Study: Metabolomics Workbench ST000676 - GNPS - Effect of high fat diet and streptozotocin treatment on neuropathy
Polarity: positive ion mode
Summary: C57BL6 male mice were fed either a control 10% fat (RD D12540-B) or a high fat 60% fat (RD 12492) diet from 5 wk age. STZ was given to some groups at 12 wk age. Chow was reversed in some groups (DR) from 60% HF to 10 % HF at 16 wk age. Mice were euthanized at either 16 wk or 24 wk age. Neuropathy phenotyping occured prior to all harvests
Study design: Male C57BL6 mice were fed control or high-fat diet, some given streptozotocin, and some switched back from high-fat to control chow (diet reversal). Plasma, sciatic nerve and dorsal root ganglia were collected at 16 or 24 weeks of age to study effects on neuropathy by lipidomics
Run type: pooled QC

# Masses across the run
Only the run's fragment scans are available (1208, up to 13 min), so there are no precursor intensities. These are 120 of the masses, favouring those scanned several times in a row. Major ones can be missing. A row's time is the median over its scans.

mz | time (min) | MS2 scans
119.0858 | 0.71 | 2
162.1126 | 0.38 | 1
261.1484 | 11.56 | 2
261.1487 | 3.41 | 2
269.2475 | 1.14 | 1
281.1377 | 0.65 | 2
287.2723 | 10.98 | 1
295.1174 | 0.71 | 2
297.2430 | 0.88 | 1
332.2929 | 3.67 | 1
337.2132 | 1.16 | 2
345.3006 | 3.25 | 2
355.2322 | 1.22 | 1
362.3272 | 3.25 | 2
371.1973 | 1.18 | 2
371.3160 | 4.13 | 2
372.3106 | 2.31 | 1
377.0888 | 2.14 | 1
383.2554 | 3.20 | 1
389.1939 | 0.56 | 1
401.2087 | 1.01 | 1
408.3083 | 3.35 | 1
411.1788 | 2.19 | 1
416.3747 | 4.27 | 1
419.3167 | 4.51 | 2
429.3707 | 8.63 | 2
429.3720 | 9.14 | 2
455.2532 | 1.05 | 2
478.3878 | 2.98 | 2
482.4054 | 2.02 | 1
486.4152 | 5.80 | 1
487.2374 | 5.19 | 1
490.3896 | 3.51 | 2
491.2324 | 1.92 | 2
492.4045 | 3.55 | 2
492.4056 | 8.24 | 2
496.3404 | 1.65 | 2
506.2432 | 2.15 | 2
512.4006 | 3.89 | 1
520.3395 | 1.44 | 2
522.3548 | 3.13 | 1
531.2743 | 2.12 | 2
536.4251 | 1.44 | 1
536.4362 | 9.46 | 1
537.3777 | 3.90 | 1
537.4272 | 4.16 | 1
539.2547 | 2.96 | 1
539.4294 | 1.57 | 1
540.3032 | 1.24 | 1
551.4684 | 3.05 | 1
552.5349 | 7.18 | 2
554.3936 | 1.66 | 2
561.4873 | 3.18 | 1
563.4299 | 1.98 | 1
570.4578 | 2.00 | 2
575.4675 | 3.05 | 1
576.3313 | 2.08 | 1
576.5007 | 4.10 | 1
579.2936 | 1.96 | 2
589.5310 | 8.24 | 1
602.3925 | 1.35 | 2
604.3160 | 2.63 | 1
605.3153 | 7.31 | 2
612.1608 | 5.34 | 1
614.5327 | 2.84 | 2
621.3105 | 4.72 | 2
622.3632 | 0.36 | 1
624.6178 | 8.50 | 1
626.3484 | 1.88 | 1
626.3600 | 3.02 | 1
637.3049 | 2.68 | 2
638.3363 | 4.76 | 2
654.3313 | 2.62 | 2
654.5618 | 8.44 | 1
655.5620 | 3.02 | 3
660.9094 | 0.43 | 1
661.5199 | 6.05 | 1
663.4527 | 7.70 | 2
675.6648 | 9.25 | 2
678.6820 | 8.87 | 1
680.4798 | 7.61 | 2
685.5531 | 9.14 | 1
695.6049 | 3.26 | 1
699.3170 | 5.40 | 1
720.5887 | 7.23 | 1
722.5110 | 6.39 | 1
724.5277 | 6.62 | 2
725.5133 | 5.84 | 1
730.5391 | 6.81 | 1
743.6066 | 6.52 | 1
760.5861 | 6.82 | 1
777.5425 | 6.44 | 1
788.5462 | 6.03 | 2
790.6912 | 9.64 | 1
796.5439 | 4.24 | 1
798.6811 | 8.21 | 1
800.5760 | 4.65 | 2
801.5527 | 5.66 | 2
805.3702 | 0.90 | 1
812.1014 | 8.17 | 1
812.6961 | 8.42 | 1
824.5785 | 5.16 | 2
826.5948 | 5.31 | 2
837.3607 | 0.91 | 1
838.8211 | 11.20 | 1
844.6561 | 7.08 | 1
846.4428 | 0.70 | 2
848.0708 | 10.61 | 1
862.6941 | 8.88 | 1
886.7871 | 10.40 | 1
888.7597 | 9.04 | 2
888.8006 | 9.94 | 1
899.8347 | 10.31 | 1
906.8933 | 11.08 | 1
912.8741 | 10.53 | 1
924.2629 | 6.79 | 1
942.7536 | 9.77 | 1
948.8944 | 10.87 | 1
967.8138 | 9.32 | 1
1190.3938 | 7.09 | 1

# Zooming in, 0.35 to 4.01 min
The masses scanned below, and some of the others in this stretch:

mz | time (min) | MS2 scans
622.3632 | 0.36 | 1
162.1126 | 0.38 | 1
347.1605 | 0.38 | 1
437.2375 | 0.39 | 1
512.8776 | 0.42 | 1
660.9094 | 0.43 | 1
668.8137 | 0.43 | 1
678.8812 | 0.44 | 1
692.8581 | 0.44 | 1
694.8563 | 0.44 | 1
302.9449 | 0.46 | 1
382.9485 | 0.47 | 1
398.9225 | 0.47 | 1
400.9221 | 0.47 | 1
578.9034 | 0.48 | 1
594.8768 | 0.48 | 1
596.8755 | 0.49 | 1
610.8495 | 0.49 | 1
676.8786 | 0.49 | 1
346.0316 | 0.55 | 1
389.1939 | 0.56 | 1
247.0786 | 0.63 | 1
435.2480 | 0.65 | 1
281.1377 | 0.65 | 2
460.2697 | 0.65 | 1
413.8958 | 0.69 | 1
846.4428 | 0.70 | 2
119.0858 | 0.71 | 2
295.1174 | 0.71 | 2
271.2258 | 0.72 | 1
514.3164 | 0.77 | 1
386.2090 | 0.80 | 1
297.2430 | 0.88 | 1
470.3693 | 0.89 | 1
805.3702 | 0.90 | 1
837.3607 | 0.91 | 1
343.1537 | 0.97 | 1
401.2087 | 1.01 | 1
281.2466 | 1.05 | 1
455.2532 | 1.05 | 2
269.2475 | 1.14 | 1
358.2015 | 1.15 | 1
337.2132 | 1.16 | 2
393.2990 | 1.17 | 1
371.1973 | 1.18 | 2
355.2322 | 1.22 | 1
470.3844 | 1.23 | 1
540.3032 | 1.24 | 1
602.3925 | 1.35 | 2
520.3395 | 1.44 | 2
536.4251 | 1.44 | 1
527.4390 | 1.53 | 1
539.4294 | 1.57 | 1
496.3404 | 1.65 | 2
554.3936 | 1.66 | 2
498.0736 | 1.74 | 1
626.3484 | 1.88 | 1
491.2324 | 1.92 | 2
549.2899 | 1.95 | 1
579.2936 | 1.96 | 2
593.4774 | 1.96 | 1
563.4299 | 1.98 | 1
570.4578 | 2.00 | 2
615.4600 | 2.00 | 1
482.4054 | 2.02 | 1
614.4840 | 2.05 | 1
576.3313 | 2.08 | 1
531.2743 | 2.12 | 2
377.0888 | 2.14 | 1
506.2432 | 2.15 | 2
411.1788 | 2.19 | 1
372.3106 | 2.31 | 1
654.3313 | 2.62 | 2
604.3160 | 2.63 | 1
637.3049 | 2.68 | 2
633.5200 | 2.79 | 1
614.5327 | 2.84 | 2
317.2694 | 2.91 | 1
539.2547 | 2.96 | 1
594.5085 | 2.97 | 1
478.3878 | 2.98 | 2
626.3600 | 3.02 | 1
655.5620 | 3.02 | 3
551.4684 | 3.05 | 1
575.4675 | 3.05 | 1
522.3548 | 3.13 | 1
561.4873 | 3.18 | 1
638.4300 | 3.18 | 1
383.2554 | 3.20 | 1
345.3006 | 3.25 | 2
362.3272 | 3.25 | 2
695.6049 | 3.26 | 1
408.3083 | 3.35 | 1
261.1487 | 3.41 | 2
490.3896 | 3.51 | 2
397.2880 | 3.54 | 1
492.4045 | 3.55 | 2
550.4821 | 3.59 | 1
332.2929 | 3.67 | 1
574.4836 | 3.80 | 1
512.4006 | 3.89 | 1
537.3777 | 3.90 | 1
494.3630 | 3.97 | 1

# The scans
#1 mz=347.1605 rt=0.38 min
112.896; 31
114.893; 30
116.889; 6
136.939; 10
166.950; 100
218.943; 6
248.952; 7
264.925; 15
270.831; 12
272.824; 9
Ion formula probably C18H23N2O5+. This spectrum alone may not be enough to confirm it. Some main peaks are unassigned, so the spectrum may be mixed.

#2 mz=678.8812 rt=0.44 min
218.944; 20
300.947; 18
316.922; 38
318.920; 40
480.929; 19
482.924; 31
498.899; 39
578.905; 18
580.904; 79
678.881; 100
Reads as inorganic or metal-containing ion. Confidence 0.80.

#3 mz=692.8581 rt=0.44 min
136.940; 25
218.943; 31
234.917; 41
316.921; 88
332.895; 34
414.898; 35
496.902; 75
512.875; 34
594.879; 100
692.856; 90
Reads as inorganic or metal-containing ion. Confidence 0.80.

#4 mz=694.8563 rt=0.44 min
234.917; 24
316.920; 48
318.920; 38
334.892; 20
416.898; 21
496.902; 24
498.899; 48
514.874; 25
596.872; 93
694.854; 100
Reads as inorganic or metal-containing ion. Confidence 0.80.

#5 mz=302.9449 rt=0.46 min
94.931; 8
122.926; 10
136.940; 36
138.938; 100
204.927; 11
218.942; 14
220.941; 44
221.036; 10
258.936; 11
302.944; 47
Reads as inorganic or metal-containing ion. Confidence 0.80.

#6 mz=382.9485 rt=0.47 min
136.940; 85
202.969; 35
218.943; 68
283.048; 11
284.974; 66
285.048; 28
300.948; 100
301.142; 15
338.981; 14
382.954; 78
Reads as inorganic or metal-containing ion. Confidence 0.80.

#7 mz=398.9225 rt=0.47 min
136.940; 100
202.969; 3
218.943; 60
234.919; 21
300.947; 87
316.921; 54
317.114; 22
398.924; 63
Reads as inorganic or metal-containing ion. Confidence 0.80.

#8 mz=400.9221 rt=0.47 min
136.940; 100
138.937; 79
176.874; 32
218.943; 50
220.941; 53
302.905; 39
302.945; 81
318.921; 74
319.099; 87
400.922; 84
Reads as inorganic or metal-containing ion. Confidence 0.80.

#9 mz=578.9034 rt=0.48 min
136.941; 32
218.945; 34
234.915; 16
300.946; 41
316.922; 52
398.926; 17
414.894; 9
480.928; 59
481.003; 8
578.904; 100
Reads as inorganic or metal-containing ion. Confidence 0.80.

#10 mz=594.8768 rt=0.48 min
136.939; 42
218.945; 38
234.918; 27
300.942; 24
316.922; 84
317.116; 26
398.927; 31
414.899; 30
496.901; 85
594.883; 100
Reads as inorganic or metal-containing ion. Confidence 0.80.

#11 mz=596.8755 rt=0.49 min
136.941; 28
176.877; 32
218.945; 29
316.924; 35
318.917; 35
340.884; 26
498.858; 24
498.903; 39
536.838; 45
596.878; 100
Reads as inorganic or metal-containing ion. A better scan would help confirm this. Confidence 0.78.

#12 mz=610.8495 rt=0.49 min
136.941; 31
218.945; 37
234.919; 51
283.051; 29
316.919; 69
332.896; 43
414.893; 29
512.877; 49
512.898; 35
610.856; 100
Reads as inorganic or metal-containing ion. Confidence 0.65.

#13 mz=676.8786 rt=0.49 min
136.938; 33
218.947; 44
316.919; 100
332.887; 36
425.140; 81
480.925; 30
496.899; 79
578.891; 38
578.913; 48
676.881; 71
Reads as inorganic or metal-containing ion. Confidence 0.65.

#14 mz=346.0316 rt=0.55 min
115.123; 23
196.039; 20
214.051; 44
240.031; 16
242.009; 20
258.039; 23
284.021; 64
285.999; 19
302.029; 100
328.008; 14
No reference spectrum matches. No confident formula. Fragments with one fitting formula: 115.123 C6H15N2+.

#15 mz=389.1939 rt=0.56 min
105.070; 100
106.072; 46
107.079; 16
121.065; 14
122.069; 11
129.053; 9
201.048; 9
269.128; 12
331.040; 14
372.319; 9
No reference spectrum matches. No confident formula. Fragments with one fitting formula: 121.065 C8H9O+, 105.070 C8H9+.

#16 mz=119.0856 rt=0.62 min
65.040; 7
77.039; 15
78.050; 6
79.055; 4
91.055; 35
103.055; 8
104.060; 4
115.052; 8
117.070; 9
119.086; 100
Ion formula probably C9H11+. Possibly formed in the source. Confidence 0.76.
Annotated peaks:
77.039 C6H5+ (C3H6 lost)
91.055 C7H7+ (C2H4 lost)
119.086 C9H11+ precursor

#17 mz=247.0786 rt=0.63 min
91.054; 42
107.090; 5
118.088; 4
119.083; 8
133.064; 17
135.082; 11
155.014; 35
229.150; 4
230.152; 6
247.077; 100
Ion formula probably C14H15O2S+.

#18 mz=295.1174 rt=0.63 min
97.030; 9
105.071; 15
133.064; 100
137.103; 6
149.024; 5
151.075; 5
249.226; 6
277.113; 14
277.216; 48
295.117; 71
Ion formula probably C15H19O6+. This spectrum alone may not be enough to confirm it. Confidence 0.63.
Chance of each structure for C15H18O6 [M+H]+:
COc1cc(O)c2c(c1)C1CC(O)C(O)CC1(C)OC2=O (0.16)
none of these (0.84)
Annotated peaks:
133.064 C9H9O+ (C6H10O5 lost)
149.024 C8H5O3+ (C7H14O3 lost)
151.075 C9H11O2+ (C6H8O4 lost)
295.117 C15H19O6+ precursor

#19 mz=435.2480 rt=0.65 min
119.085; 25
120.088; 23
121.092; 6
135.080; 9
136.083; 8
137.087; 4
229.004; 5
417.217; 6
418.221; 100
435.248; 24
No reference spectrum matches. No confident formula. Neutral losses: NH3 to 418.221. Fragments with one fitting formula: 119.085 C9H11+.

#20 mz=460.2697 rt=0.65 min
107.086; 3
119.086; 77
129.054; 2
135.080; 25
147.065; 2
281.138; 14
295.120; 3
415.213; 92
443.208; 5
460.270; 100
Ion formula probably C26H38NO6+. Confidence 0.59.
Annotated peaks:
119.086 C9H11+
135.080 C9H11O+
281.138 C15H21O5+ (C11H17NO lost)
415.213 C24H31O6+ (C2H7N lost)
460.270 C26H38NO6+ precursor

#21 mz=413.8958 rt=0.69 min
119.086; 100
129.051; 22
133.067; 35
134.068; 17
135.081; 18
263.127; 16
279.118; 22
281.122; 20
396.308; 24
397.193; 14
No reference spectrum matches. No confident formula. Fragments with one fitting formula: 135.081 C9H11O+, 119.086 C9H11+.

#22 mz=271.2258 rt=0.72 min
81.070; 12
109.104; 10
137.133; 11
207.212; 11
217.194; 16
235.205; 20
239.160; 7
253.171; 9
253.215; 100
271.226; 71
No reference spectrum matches. No confident formula. Neutral losses: H2O to 253.215, 2 H2O to 235.205, 3 H2O to 217.194. Fragments with one fitting formula: 137.133 C10H17+, 81.070 C6H9+.

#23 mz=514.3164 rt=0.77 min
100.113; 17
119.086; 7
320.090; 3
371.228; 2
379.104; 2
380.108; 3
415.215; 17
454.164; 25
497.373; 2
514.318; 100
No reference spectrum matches. No confident formula. Fragments with one fitting formula: 119.086 C9H11+, 100.113 C6H14N+.

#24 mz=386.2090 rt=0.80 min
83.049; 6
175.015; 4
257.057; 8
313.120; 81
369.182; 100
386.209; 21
Ion formula probably C19H33NO5P+. Confidence 0.57.
Annotated peaks:
83.049 C5H7O+
175.015 C6H8O4P+
257.057 C11H14O5P+ (C8H19N lost)
313.120 C15H22O5P+ (C4H11N lost)
369.182 C19H30O5P+ (NH3 lost)
386.209 C19H33NO5P+ precursor

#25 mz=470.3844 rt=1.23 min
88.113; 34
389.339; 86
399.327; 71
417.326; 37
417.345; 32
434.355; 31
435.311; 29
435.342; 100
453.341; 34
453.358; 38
Ion formula probably C27H52NO5+.

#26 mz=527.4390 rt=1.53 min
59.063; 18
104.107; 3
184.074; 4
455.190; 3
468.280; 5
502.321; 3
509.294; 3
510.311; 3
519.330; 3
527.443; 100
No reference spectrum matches. No confident formula. Fragments with one fitting formula: 104.107 C5H14NO+.

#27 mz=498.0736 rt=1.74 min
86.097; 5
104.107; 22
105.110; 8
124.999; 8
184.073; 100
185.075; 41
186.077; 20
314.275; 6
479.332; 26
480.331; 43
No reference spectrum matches. No confident formula. Fragments with one fitting formula: 104.107 C5H14NO+, 86.097 C5H12N+.

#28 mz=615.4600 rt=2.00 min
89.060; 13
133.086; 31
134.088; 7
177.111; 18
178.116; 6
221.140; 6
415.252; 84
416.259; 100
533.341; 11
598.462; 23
Ion formula C36H64NaO6+; adduct and structure open. This ion alone may not settle the call.

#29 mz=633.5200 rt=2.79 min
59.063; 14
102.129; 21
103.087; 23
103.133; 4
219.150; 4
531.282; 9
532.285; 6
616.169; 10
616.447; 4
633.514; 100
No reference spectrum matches. No confident formula. Fragments with one fitting formula: 103.087 C4H11N2O+.

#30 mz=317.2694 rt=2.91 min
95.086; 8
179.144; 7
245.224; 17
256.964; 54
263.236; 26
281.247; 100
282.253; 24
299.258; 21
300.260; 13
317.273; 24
[M+H]+ of C18H36O4; a weak lead is 9,10-Dihydroxystearic acid, CCCCCCCCC(O)C(O)CCCCCCCC(=O)O or something close to it. Confidence 0.64. Likely class: Fatty Acyls.
Chance of each structure for C18H36O4 [M+H]+:
9,10-Dihydroxystearic acid, CCCCCCCCC(O)C(O)CCCCCCCC(=O)O (0.32)
10,11-dihydroxy stearic acid, CCCCCCCC(O)C(O)CCCCCCCCC(=O)O (0.04)
none of these (0.64)
Annotated peaks:
95.086 C7H11+
263.236 C18H31O+ (3 H2O lost)
281.247 C18H33O2+ (2 H2O lost)
299.258 C18H35O3+ (H2O lost)

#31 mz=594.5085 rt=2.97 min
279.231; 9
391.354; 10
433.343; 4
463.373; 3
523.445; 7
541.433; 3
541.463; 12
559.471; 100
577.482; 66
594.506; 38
Ion C36H68NO5+, likely [M+NH4]+ of C36H64O5; structure open. Confidence 0.86.
Annotated peaks:
279.231 C18H31O2+
541.463 C36H61O3+ (2 H2O + NH3 lost)
559.471 C36H63O4+ (H2O + NH3 lost)
577.482 C36H65O5+ (NH3 lost)
594.506 C36H68NO5+ precursor

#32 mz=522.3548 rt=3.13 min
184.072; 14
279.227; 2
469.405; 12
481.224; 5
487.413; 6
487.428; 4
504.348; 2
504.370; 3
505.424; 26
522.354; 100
Ion formula C26H53NO7P+; adduct and structure open.

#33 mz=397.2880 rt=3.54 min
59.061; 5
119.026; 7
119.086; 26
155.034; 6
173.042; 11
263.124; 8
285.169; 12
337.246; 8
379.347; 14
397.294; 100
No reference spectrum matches. No confident formula. Fragments with one fitting formula: 119.086 C9H11+.

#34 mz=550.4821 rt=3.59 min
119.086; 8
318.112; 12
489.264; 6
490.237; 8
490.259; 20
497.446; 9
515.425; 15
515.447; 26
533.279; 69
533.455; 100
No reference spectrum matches. No confident formula. Neutral losses: NH3 to 533.455, H2O + NH3 to 515.447. Fragments with one fitting formula: 119.086 C9H11+.

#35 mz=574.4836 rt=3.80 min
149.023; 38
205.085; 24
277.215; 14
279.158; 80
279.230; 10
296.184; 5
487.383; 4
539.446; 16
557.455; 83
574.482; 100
Ion formula probably C36H64NO4+. Confidence 0.65.
Annotated peaks:
149.023 C8H5O3+
205.085 C12H13O3+
277.215 C18H29O2+
279.158 C16H23O4+
296.184 C16H26NO4+
539.446 C36H59O3+ (H2O + NH3 lost)
557.455 C36H61O4+ (NH3 lost)
574.482 C36H64NO4+ precursor

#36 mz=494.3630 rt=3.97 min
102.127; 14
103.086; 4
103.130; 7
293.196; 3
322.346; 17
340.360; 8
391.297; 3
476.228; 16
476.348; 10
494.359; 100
Likely the lipid LPE O-20:1 (C25H52NO6P, [M+H]+). Confidence 0.86.
Annotated peaks:
102.127 C6H16N+
322.346 C22H44N+ (C3H9O6P lost)
391.297 C21H44O4P+ (C4H9NO2 lost)
476.348 C25H51NO5P+ (H2O lost)
494.359 C25H53NO6P+ precursor

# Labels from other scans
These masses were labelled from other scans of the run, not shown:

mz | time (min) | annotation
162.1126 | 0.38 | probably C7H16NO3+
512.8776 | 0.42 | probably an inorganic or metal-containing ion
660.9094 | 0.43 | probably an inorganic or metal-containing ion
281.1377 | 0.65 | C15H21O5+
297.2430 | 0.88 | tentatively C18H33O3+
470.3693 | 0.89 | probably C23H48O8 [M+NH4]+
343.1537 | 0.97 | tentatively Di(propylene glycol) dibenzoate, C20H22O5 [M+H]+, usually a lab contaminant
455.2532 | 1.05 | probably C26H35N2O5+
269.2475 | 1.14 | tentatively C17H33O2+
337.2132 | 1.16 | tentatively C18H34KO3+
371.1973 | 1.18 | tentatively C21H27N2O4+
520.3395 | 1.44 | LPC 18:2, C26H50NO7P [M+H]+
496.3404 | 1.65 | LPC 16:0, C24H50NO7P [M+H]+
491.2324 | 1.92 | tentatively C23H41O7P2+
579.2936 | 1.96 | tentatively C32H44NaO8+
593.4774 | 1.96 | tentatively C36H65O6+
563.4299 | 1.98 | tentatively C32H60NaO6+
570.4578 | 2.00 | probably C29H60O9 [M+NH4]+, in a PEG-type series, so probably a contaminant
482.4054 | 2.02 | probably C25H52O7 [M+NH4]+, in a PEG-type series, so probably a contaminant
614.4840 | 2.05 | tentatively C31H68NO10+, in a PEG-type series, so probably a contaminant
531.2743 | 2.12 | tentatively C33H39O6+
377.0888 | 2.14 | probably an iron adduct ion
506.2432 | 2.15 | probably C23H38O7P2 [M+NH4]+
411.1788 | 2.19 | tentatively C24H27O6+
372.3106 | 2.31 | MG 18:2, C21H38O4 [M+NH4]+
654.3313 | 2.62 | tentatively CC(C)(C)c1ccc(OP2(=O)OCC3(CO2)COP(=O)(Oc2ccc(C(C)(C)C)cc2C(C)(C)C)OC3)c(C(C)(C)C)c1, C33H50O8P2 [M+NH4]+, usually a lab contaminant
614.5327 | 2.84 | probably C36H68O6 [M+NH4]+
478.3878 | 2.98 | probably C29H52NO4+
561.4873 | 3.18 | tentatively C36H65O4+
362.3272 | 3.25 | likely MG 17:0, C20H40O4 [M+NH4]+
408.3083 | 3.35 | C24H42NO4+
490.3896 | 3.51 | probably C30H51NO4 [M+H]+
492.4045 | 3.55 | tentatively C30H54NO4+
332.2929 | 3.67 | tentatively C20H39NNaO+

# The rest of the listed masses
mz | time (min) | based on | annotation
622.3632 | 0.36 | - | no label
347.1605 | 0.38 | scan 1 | tentatively C18H23N2O5+ (the spectrum may be mixed)
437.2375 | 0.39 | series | likely a PEG-type polymer or detergent, in a series with steps of C2H4O
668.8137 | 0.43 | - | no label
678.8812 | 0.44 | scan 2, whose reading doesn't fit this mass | no label
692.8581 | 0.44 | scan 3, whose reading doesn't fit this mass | no label
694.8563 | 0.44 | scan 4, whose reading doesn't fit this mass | no label
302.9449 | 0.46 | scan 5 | probably an inorganic or metal-containing ion
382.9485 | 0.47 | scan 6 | probably an inorganic or metal-containing ion
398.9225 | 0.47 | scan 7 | probably an inorganic or metal-containing ion
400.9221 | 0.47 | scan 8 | probably an inorganic or metal-containing ion
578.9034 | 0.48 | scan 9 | probably an inorganic or metal-containing ion
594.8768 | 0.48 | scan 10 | probably an inorganic or metal-containing ion
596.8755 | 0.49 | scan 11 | probably an inorganic or metal-containing ion
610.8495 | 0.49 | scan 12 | probably an inorganic or metal-containing ion
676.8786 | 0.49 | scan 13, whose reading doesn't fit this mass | no label
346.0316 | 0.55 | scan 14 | no label
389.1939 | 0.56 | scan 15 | no label
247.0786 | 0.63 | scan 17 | tentatively C14H15O2S+
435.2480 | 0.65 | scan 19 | no label
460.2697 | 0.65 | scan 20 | tentatively C26H38NO6+
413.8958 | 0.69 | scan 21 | no label
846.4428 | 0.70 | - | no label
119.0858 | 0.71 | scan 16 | tentatively C9H11+
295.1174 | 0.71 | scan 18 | tentatively C15H19O6+
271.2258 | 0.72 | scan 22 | no label
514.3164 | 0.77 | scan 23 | no label
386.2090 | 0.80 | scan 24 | tentatively C19H33NO5P+
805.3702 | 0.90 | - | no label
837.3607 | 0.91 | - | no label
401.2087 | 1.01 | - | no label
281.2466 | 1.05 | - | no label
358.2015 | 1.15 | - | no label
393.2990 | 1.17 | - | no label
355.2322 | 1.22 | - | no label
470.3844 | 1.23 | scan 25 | tentatively C27H52NO5+
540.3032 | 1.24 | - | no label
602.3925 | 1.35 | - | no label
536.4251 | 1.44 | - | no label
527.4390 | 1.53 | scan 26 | no label
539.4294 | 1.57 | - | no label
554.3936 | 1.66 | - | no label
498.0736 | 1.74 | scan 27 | no label
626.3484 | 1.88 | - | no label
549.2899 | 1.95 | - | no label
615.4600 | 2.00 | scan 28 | probably C36H64NaO6+
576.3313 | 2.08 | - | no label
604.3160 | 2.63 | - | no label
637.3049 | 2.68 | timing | probably [M+H]+ of the molecule that gives 654.3313 (C33H50O8P2), usually a lab contaminant
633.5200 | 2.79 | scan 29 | no label
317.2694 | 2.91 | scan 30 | tentatively 9,10-Dihydroxystearic acid or an isomer, C18H36O4 [M+H]+
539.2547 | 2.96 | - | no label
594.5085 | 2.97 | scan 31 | probably C36H64O5 [M+NH4]+
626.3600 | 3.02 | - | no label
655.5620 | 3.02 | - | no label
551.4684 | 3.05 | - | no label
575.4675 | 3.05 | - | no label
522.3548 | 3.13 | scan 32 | probably C26H53NO7P+
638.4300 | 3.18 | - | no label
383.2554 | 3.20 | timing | probably [M+K]+ of the molecule that gives 362.3272 (likely MG 17:0)
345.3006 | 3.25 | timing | probably [M+H]+ of the molecule that gives 362.3272 (likely MG 17:0)
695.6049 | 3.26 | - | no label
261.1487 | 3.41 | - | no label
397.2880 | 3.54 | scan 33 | no label
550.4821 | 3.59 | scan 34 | no label
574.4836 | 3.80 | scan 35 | tentatively C36H64NO4+
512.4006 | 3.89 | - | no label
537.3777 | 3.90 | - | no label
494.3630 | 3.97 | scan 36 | likely LPE O-20:1, C25H52NO6P [M+H]+

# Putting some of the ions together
- At 2.62 min, 2 masses probably come from one molecule, tentatively CC(C)(C)c1ccc(OP2(=O)OCC3(CO2)COP(=O)(Oc2ccc(C(C)(C)C)cc2C(C)(C)C)OC3)c(C(C)(C)C)c1 (C33H50O8P2), usually a lab contaminant: 654.3313 [M+NH4]+ and 637.3049 [M+H]+.
- At 3.25 min, 3 masses probably come from one molecule, likely MG 17:0 (C20H40O4): 362.3272 [M+NH4]+, 345.3006 [M+H]+ and 383.2554 [M+K]+.